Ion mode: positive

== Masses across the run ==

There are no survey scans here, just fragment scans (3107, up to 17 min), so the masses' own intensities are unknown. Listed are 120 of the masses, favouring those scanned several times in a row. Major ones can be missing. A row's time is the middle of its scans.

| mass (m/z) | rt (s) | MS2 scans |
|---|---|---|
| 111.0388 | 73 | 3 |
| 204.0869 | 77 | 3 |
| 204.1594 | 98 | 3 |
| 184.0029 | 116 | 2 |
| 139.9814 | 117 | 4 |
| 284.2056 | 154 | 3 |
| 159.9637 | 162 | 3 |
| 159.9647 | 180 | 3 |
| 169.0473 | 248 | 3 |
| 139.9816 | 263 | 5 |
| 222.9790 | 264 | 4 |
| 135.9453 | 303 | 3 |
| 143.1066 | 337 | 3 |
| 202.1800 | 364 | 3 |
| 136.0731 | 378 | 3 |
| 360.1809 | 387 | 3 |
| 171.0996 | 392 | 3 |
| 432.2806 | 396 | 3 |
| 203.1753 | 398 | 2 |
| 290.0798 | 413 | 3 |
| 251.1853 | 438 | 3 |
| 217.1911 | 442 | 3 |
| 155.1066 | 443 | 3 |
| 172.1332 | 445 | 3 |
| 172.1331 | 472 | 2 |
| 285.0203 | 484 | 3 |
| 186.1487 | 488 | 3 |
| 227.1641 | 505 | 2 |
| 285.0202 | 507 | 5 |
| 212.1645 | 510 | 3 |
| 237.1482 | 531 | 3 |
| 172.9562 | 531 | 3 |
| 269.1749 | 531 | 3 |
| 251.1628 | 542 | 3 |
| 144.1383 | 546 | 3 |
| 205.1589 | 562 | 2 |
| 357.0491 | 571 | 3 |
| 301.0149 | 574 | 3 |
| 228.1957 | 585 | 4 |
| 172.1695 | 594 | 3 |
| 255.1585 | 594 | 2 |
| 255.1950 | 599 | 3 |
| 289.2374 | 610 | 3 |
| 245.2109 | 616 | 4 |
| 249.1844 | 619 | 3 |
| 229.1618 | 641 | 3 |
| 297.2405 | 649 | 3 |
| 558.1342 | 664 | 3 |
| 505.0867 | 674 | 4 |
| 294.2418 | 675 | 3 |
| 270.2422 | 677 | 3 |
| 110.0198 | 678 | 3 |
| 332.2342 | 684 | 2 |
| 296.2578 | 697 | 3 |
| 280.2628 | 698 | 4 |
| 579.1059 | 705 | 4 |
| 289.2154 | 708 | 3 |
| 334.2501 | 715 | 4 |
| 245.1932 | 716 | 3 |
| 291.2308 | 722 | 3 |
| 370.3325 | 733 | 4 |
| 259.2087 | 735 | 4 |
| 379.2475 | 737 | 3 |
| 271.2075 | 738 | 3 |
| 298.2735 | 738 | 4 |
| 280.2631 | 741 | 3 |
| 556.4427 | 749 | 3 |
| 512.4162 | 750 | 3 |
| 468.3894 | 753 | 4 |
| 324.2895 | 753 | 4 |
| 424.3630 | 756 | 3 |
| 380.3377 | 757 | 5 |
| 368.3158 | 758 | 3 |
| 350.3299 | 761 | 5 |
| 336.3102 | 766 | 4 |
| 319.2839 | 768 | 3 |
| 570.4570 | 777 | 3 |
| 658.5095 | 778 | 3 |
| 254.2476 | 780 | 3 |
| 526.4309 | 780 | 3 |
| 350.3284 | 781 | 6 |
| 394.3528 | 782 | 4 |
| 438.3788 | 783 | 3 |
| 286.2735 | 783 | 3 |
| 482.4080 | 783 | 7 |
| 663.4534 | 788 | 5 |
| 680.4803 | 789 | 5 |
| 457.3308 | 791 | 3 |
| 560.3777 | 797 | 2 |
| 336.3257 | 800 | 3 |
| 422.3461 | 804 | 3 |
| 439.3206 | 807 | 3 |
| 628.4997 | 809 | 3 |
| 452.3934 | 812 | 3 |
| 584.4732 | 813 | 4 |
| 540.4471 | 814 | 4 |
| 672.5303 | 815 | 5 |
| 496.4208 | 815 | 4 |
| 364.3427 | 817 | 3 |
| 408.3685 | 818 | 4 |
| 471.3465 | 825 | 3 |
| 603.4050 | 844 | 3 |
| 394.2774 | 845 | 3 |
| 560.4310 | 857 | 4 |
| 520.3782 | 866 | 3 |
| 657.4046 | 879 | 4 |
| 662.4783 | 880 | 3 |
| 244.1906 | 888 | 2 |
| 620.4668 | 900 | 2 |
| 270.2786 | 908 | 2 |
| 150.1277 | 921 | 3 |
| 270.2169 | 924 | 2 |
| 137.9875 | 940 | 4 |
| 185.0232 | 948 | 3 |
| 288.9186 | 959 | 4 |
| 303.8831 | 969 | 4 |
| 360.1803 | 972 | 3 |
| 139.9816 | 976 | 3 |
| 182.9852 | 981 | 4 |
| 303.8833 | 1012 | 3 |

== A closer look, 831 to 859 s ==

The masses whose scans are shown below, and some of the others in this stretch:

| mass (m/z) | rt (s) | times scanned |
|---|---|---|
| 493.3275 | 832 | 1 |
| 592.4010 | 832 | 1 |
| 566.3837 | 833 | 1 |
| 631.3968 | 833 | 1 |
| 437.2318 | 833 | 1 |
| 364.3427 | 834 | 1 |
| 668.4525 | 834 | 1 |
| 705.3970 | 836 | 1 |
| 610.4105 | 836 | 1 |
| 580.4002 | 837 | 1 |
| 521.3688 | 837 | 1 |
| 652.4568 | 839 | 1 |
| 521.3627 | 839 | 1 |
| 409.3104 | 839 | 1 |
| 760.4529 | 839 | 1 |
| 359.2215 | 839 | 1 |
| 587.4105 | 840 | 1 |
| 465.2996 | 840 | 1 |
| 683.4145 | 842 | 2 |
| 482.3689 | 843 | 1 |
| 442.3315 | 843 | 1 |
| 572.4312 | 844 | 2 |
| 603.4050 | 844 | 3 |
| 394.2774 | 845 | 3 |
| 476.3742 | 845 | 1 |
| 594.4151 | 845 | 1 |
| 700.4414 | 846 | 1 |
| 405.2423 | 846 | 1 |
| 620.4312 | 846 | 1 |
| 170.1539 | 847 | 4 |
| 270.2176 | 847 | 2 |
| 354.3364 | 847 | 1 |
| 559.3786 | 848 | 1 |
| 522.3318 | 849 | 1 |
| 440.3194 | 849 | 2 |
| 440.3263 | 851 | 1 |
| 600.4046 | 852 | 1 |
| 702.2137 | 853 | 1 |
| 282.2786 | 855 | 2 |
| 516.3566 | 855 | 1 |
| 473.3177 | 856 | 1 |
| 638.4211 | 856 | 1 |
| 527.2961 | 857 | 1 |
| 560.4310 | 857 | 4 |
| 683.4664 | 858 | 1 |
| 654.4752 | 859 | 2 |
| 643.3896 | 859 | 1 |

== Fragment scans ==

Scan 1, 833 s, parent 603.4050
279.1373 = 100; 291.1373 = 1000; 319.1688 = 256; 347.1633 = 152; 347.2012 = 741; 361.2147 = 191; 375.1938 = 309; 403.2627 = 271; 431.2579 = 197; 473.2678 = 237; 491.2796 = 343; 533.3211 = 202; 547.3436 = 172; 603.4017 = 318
Mass differences fit C4H8 to 547.3436. Ranked ion formulas (unconfirmed): C39H55O5+, score 0.62. The first would be C39H54O5 as [M+H]+. Assuming C39H55O5+: fragment formulas: 547.3436 C35H47O5+, 491.2796 C31H39O5+, 473.2678 C31H37O4+, 431.2579 C29H35O3+, 403.2627 C28H35O2+, 375.1938 C25H27O3+, 361.2147 C25H29O2+, 347.2012 C24H27O2+, 347.1633 C23H23O3+, 319.1688 C22H23O2+, 291.1373 C20H19O2+, 279.1373 C19H19O2+. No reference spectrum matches.

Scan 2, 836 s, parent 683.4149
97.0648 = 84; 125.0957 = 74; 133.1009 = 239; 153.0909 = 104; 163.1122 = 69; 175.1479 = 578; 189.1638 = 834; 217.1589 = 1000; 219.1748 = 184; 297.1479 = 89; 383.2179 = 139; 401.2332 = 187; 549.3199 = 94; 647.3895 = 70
Ion formula probably C40H59O9+.
Peak formulas, by exact mass:
97.0648: C6H9O+
125.0957: C8H13O+
133.1009: C10H13+
153.0909: C9H13O2+
163.1122: C11H15O+
175.1479: C13H19+
189.1638: C14H21+
217.1589: C15H21O+
219.1748: C15H23O+
297.1479: C19H21O3+
401.2332: C24H33O5+
549.3199: C34H45O6+

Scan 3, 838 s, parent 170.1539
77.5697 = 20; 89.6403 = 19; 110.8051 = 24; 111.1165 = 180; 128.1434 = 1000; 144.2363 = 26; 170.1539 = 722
Ion C10H20NO+, likely [M+H]+ of C10H19NO; structure open.
Peak formulas, by exact mass:
111.1165: C8H15+
128.1434: C8H18N+
170.1539: C10H20NO+ (precursor)

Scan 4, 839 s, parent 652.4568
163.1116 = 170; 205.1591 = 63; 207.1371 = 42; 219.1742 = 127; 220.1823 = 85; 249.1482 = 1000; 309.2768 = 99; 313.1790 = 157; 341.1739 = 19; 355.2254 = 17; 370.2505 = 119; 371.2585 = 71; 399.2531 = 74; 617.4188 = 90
Ranked ion formulas (unconfirmed): C40H62NO6+, score 0.57. Assuming C40H62NO6+: fragment formulas: 617.4188 C40H57O5+, 399.2531 C25H35O4+, 371.2585 C24H35O3+, 313.1790 C20H25O3+, 249.1482 C15H21O3+, 219.1742 C15H23O+, 207.1371 C13H19O2+, 205.1591 C14H21O+, 163.1116 C11H15O+. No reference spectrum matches.

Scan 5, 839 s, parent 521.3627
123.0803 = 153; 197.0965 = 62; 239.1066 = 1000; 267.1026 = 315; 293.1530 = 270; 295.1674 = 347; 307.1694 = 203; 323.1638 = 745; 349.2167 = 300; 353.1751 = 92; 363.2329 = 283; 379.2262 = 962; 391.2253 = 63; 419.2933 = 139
Ion formula probably C34H49O4+.
Peak formulas, by exact mass:
123.0803: C8H11O+
197.0965: C14H13O+
239.1066: C16H15O2+
267.1026: C17H15O3+
293.1530: C20H21O2+
307.1694: C21H23O2+
323.1638: C21H23O3+
349.2167: C24H29O2+
353.1751: C22H25O4+
363.2329: C25H31O2+
379.2262: C25H31O3+
391.2253: C26H31O3+
419.2933: C29H39O2+

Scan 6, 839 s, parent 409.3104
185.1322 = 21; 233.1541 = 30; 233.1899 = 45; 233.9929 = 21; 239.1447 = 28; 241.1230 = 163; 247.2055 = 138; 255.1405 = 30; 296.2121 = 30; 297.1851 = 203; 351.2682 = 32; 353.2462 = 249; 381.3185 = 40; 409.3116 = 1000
Ion C28H41O2+, likely [M+H]+ of C28H40O2; structure open.
Peak formulas, by exact mass:
185.1322: C14H17+
233.1541: C15H21O2+
233.1899: C16H25O+
241.1230: C16H17O2+
247.2055: C17H27O+
296.2121: C21H28O+•
297.1851: C20H25O2+
351.2682: C25H35O+
353.2462: C24H33O2+
409.3116: C28H41O2+ (precursor)
Possible structures for C28H40O2 [M+H]+ (probability):
CC(C)(C)C1=CC(=C2C=C(C(C)(C)C)C(=O)C(C(C)(C)C)=C2)C=C(C(C)(C)C)C1=O, p=0.32
CCCCC1=CC(=C2C=C(CCCC)C(=O)C(CCCC)=C2)C=C(CCCC)C1=O, p=0.07
CCC(C)C1=CC(=C2C=C(C(C)CC)C(=O)C(C(C)CC)=C2)C=C(C(C)CC)C1=O, p=0.06
CC(C)(C)C1=CC(=C2C=C(C(C)(C)C)C(=O)C(C(C)(C)C)=C2)C(=O)C(C(C)(C)C)=C1, p=0.03
other, p=0.52

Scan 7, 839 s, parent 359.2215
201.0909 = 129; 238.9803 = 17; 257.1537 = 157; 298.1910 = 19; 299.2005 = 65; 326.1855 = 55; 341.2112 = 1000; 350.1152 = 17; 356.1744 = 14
The ion is C22H31O4+. Class: Benzopyrans.
Peak formulas, by exact mass:
201.0909: C13H13O2+
257.1537: C17H21O2+
299.2005: C20H27O2+
341.2112: C22H29O3+

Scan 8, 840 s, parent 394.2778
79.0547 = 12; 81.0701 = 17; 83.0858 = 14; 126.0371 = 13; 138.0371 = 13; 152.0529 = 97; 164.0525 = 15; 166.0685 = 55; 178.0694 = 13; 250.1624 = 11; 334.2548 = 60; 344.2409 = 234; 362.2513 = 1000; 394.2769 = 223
Mass differences fit CH4O to 362.2513. Ranked ion formulas (unconfirmed): C23H40NO2S+, score 0.79. The first would be C23H39NO2S as [M+H]+. Assuming C23H40NO2S+: assigned product ions: 362.2513 C22H36NOS+, 344.2409 C22H34NS+, 334.2548 C21H36NS+, 166.0685 C9H12NS+, 152.0529 C8H10NS+. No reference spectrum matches.

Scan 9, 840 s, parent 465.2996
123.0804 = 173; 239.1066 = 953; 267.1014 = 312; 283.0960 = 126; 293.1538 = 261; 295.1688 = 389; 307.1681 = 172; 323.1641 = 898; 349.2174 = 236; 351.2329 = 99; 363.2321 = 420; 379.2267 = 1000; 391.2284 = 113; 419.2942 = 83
Ion formula probably C30H41O4+.
Peak formulas, by exact mass:
123.0804: C8H11O+
239.1066: C16H15O2+
267.1014: C17H15O3+
283.0960: C17H15O4+
293.1538: C20H21O2+
295.1688: C20H23O2+
307.1681: C21H23O2+
323.1641: C21H23O3+
349.2174: C24H29O2+
351.2329: C24H31O2+
363.2321: C25H31O2+
379.2267: C25H31O3+
391.2284: C26H31O3+
419.2942: C29H39O2+

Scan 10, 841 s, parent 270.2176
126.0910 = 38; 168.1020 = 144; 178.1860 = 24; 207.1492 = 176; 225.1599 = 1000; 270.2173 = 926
Ion C14H28N3O2+, likely [M+H]+ of C14H27N3O2; structure open.
Peak formulas, by exact mass:
168.1020: C9H14NO2+
207.1492: C12H19N2O+
225.1599: C12H21N2O2+
270.2173: C14H28N3O2+ (precursor)

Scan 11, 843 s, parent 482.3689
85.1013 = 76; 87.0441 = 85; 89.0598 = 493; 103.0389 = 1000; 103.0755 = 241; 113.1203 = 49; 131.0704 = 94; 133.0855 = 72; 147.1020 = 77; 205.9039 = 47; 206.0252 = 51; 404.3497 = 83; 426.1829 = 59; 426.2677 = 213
Ion C24H52NO8+, likely [M+NH4]+ of C24H48O8; structure open. Class: Carboxylic acids and derivatives.
Peak formulas, by exact mass:
85.1013: C6H13+
87.0441: C4H7O2+
89.0598: C4H9O2+
103.0389: C4H7O3+
103.0755: C5H11O2+
131.0704: C6H11O3+
133.0855: C6H13O3+
147.1020: C7H15O3+
Possible structures for C24H48O8 [M+NH4]+ (probability):
3,6,9,12,15,18-Hexaoxatriacontanoic acid, CCCCCCCCCCCCOCCOCCOCCOCCOCCOCC(=O)O, p=0.51
other, p=0.49

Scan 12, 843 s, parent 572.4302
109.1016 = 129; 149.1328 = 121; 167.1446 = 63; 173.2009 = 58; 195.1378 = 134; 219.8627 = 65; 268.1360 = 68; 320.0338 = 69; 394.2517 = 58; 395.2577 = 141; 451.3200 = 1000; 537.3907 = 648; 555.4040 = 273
Ion formula probably C35H58NO5+.
Peak formulas, by exact mass:
109.1016: C8H13+
149.1328: C11H17+
195.1378: C12H19O2+
537.3907: C35H53O4+
555.4040: C35H55O5+

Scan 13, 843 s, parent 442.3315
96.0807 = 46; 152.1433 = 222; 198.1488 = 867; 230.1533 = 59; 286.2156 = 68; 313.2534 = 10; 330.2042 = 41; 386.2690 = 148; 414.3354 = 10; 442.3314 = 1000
Ion formula probably C28H44NO3+.
Peak formulas, by exact mass:
96.0807: C6H10N+
152.1433: C10H18N+
198.1488: C11H20NO2+
230.1533: C15H20NO+
286.2156: C19H28NO+
386.2690: C24H36NO3+
442.3314: C28H44NO3+ (precursor)

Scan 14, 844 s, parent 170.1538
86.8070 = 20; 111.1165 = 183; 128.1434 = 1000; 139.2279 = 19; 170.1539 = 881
Ion C10H20NO+, likely [M+H]+ of C10H19NO; structure open.
Peak formulas, by exact mass:
111.1165: C8H15+
128.1434: C8H18N+
170.1539: C10H20NO+ (precursor)

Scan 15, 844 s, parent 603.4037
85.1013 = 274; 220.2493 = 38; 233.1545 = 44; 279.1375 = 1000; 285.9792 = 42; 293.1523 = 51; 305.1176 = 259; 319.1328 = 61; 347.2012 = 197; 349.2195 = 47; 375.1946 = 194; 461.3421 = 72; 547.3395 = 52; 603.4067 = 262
Ion formula probably C39H55O5+.
Peak formulas, by exact mass:
85.1013: C6H13+
233.1545: C15H21O2+
279.1375: C19H19O2+
293.1523: C20H21O2+
305.1176: C20H17O3+
319.1328: C21H19O3+
347.2012: C24H27O2+
375.1946: C25H27O3+
461.3421: C32H45O2+
547.3395: C35H47O5+
603.4067: C39H55O5+ (precursor)

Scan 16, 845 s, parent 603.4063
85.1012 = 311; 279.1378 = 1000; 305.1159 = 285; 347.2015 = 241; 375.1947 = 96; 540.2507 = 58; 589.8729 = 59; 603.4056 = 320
Ion formula probably C39H55O5+.
Peak formulas, by exact mass:
85.1012: C6H13+
279.1378: C19H19O2+
305.1159: C20H17O3+
347.2015: C24H27O2+
375.1947: C25H27O3+
603.4056: C39H55O5+ (precursor)

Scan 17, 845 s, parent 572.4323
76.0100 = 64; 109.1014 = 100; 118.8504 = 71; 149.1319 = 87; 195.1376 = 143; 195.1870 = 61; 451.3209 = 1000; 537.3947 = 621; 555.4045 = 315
Ion formula probably C35H58NO5+.
Peak formulas, by exact mass:
109.1014: C8H13+
149.1319: C11H17+
195.1376: C12H19O2+
537.3947: C35H53O4+
555.4045: C35H55O5+

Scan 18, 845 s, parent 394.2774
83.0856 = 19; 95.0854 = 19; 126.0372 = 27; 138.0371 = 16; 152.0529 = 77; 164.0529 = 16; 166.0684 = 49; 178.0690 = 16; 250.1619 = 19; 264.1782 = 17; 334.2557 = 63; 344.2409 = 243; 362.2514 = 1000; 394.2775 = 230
Mass differences fit CH4O to 362.2514. Ranked ion formulas (unconfirmed): C23H40NO2S+, score 0.89. The first would be C23H39NO2S as [M+H]+. Assuming C23H40NO2S+: assigned ions: 362.2514 C22H36NOS+, 344.2409 C22H34NS+, 334.2557 C21H36NS+, 166.0684 C9H12NS+, 152.0529 C8H10NS+. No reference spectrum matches.

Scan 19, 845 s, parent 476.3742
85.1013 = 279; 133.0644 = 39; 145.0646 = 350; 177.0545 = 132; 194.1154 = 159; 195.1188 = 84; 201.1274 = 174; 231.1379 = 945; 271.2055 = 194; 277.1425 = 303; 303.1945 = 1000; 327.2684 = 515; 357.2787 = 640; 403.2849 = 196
Ranked ion formulas (unconfirmed): C29H50NO4+, score 0.86. The first would be C29H49NO4 as [M+H]+. Assuming C29H50NO4+: assigned ions: 403.2849 C25H39O4+, 357.2787 C24H37O2+, 327.2684 C23H35O+, 303.1945 C19H27O3+, 277.1425 C16H21O4+, 271.2055 C19H27O+, 231.1379 C15H19O2+, 201.1274 C14H17O+, 177.0545 C10H9O3+, 145.0646 C10H9O+, 85.1013 C6H13+. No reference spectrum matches.

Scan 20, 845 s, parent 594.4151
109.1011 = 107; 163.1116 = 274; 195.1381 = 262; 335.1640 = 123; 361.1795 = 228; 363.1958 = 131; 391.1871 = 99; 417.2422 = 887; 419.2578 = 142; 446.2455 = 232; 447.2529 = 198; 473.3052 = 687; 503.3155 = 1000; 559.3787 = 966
Ion formula probably C35H57NNaO5+. Another ion of the same compound would help confirm this. Some main peaks are unassigned, so the spectrum may be mixed.

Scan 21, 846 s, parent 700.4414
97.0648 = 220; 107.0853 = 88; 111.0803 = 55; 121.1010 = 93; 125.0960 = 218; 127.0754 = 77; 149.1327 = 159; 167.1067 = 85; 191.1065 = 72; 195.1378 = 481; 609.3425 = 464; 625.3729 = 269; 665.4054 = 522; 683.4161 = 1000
Formula only (level 4): ion C40H62NO9+; adduct uncertain.
Peak formulas, by exact mass:
97.0648: C6H9O+
107.0853: C8H11+
111.0803: C7H11O+
121.1010: C9H13+
125.0960: C8H13O+
127.0754: C7H11O2+
149.1327: C11H17+
167.1067: C10H15O2+
191.1065: C12H15O2+
195.1378: C12H19O2+
625.3729: C37H53O8+
665.4054: C40H57O8+
683.4161: C40H59O9+

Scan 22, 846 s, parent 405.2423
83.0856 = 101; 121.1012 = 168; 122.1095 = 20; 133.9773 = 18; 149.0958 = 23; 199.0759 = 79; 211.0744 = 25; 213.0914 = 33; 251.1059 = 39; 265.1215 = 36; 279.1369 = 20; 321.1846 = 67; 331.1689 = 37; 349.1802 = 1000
Ion formula probably C27H33O3+.
Peak formulas, by exact mass:
83.0856: C6H11+
121.1012: C9H13+
199.0759: C13H11O2+
321.1846: C22H25O2+
349.1802: C23H25O3+

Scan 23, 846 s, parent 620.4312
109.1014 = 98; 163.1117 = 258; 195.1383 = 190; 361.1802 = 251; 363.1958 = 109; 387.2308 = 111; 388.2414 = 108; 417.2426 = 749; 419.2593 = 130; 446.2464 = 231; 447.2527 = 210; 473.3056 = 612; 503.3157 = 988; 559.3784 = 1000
Ion C39H58NO5+, likely [M+NH4]+ of C39H54O5; structure open.
Peak formulas, by exact mass:
109.1014: C8H13+
163.1117: C11H15O+
195.1383: C12H19O2+
361.1802: C24H25O3+
363.1958: C24H27O3+
387.2308: C27H31O2+
388.2414: C27H32O2+•
417.2426: C28H33O3+
419.2593: C28H35O3+
446.2464: C29H34O4+•
447.2527: C29H35O4+
473.3056: C32H41O3+
503.3157: C33H43O4+
559.3784: C37H51O4+

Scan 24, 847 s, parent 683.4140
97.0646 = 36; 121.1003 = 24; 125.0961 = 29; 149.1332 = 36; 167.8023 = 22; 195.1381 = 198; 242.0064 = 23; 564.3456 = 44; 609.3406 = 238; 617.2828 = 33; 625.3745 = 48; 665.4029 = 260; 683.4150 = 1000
Mass differences fit H2O to 665.4029. Ranked ion formulas (unconfirmed): C40H59O9+, score 0.81. The first would be C40H58O9 as [M+H]+. Assuming C40H59O9+: fragments: 665.4029 C40H57O8+, 625.3745 C37H53O8+, 609.3406 C36H49O8+, 195.1381 C12H19O2+, 149.1332 C11H17+, 125.0961 C8H13O+, 121.1003 C9H13+, 97.0646 C6H9O+. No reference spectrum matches.

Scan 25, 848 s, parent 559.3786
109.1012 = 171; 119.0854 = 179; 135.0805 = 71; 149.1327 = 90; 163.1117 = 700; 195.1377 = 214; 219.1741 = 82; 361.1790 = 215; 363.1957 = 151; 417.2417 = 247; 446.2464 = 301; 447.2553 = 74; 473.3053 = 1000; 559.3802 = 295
Ion formula probably C37H51O4+.
Peak formulas, by exact mass:
109.1012: C8H13+
119.0854: C9H11+
135.0805: C9H11O+
149.1327: C11H17+
163.1117: C11H15O+
195.1377: C12H19O2+
219.1741: C15H23O+
361.1790: C24H25O3+
363.1957: C24H27O3+
417.2417: C28H33O3+
446.2464: C29H34O4+•
447.2553: C29H35O4+
473.3053: C32H41O3+
559.3802: C37H51O4+ (precursor)

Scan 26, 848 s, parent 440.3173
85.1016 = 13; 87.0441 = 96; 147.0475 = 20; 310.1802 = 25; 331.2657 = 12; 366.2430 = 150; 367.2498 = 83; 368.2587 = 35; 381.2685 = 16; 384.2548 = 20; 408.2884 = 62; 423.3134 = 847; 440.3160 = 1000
Ion C28H42NO3+, likely [M+H]+ of C28H41NO3; structure open.
Peak formulas, by exact mass:
87.0441: C4H7O2+
366.2430: C24H32NO2+
368.2587: C24H34NO2+
408.2884: C27H38NO2+
423.3134: C28H41NO2+•
440.3160: C28H42NO3+ (precursor)

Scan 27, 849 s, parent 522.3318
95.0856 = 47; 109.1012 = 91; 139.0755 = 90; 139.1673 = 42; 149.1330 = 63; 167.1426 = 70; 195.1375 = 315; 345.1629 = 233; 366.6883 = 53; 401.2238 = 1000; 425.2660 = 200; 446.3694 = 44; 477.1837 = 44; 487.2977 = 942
Fragments with one fitting formula: 149.1330 C11H17+, 109.1012 C8H13+. Formula: undetermined. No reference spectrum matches.

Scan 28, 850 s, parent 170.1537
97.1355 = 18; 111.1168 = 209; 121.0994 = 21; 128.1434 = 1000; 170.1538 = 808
Ion C10H20NO+, likely [M+H]+ of C10H19NO; structure open.
Peak formulas, by exact mass:
111.1168: C8H15+
128.1434: C8H18N+
170.1538: C10H20NO+ (precursor)
Possible structures for C10H19NO [M+H]+ (probability):
1-(azonan-1-yl)ethanone, CC(=O)N1CCCCCCCC1, p=0.26
other, p=0.74

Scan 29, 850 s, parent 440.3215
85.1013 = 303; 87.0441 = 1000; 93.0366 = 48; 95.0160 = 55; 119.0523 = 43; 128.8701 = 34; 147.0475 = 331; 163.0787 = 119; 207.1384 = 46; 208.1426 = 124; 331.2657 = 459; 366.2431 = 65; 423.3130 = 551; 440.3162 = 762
Fragments with one fitting formula: 87.0441 C4H7O2+, 85.1013 C6H13+. Formula: undetermined. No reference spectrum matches.

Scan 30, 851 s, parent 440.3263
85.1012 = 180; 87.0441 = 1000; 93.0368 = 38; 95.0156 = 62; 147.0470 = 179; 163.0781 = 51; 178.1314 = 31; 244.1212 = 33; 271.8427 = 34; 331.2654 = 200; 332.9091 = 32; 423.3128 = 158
Fragments with one fitting formula: 87.0441 C4H7O2+, 85.1012 C6H13+. Formula: undetermined. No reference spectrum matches.

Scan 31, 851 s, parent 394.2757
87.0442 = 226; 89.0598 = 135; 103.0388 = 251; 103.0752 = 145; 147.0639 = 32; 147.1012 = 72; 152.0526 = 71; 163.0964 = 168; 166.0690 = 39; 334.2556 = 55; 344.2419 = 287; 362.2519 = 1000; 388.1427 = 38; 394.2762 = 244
Fragments with one fitting formula: 103.0388 C4H7O3+, 89.0598 C4H9O2+, 87.0442 C4H7O2+. Formula: undetermined. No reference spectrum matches.

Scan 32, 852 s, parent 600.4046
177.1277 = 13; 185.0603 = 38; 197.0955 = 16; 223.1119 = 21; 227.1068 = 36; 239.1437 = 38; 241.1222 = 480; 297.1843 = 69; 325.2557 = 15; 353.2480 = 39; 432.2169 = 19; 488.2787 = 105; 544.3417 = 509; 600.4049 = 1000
Mass differences fit C4H8 to 544.3417. Ranked ion formulas (unconfirmed): C39H54NO4+, score 0.54. Assuming C39H54NO4+: fragments: 544.3417 C35H46NO4+, 488.2787 C31H38NO4+, 353.2480 C24H33O2+, 297.1843 C20H25O2+, 241.1222 C16H17O2+, 239.1437 C17H19O+, 227.1068 C15H15O2+, 223.1119 C16H15O+, 185.0603 C12H9O2+. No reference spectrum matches.

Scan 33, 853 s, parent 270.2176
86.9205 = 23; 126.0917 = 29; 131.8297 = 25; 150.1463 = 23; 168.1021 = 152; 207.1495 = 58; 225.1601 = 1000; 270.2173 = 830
Ion C14H28N3O2+, likely [M+H]+ of C14H27N3O2; structure open.
Peak formulas, by exact mass:
168.1021: C9H14NO2+
207.1495: C12H19N2O+
225.1601: C12H21N2O2+
270.2173: C14H28N3O2+ (precursor)

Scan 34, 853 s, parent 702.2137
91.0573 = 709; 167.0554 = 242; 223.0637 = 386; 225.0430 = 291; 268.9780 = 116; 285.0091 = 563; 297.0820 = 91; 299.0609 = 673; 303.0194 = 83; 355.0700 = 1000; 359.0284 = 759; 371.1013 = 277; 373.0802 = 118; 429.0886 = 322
Reads as siloxane background ion.

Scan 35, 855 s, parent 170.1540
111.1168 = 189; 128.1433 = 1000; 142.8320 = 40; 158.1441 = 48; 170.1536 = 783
Ion C10H20NO+, likely [M+H]+ of C10H19NO; structure open.
Peak formulas, by exact mass:
111.1168: C8H15+
128.1433: C8H18N+
170.1536: C10H20NO+ (precursor)

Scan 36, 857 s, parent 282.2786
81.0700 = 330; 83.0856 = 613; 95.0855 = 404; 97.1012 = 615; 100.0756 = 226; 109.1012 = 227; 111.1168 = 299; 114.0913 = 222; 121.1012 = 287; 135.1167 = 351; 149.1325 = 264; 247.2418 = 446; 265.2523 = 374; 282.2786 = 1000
A weak lead: FA 18:1 amide, C18H35NO, [M+H]+.
Peak formulas, by exact mass:
81.0700: C6H9+
83.0856: C6H11+
95.0855: C7H11+
97.1012: C7H13+
100.0756: C5H10NO+
109.1012: C8H13+
111.1168: C8H15+
114.0913: C6H12NO+
121.1012: C9H13+
135.1167: C10H15+
149.1325: C11H17+
247.2418: C18H31+
265.2523: C18H33O+
282.2786: C18H36NO+ (precursor)

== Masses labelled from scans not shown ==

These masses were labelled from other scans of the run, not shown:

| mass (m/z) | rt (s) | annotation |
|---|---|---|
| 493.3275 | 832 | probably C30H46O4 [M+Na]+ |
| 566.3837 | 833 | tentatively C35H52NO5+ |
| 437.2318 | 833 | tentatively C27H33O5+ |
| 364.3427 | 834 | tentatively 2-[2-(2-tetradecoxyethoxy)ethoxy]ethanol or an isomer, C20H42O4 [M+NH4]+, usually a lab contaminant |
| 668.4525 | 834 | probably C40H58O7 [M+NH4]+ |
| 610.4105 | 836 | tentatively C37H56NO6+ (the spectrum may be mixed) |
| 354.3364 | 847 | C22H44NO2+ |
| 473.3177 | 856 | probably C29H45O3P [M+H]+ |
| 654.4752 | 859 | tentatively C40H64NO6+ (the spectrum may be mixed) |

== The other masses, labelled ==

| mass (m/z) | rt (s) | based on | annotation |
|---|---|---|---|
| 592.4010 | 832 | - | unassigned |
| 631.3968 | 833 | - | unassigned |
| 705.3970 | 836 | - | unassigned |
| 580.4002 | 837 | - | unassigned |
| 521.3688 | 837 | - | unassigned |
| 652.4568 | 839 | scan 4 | unassigned |
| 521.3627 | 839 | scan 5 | tentatively C34H49O4+ |
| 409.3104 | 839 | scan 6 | probably C28H40O2 [M+H]+ |
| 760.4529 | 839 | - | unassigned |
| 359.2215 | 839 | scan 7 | C22H31O4+ |
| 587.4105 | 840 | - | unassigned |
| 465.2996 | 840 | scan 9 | tentatively C30H41O4+ |
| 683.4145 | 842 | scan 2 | tentatively C40H59O9+ |
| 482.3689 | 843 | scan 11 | probably C24H48O8 [M+NH4]+ |
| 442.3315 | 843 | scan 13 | tentatively C28H44NO3+ |
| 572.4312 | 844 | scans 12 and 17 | tentatively C35H58NO5+ |
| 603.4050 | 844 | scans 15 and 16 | tentatively C39H55O5+ |
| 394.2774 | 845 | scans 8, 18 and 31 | unassigned |
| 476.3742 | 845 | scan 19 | unassigned |
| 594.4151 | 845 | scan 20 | tentatively C35H57NNaO5+ (the spectrum may be mixed) |
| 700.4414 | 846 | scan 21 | C40H62NO9+ |
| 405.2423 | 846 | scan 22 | tentatively C27H33O3+ |
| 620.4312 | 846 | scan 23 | probably C39H54O5 [M+NH4]+ |
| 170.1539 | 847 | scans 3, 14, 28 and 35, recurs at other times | probably C10H19NO [M+H]+ (perhaps background, or a peak's tail) |
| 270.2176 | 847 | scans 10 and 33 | probably C14H27N3O2 [M+H]+ |
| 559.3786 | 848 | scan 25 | tentatively C37H51O4+ |
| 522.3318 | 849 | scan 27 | unassigned |
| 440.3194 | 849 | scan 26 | probably C28H41NO3 [M+H]+ |
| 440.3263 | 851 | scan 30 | unassigned |
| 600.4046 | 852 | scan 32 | unassigned |
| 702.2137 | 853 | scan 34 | probably a siloxane background ion |
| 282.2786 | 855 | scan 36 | tentatively FA 18:1 amide, C18H35NO [M+H]+, usually a lab contaminant |
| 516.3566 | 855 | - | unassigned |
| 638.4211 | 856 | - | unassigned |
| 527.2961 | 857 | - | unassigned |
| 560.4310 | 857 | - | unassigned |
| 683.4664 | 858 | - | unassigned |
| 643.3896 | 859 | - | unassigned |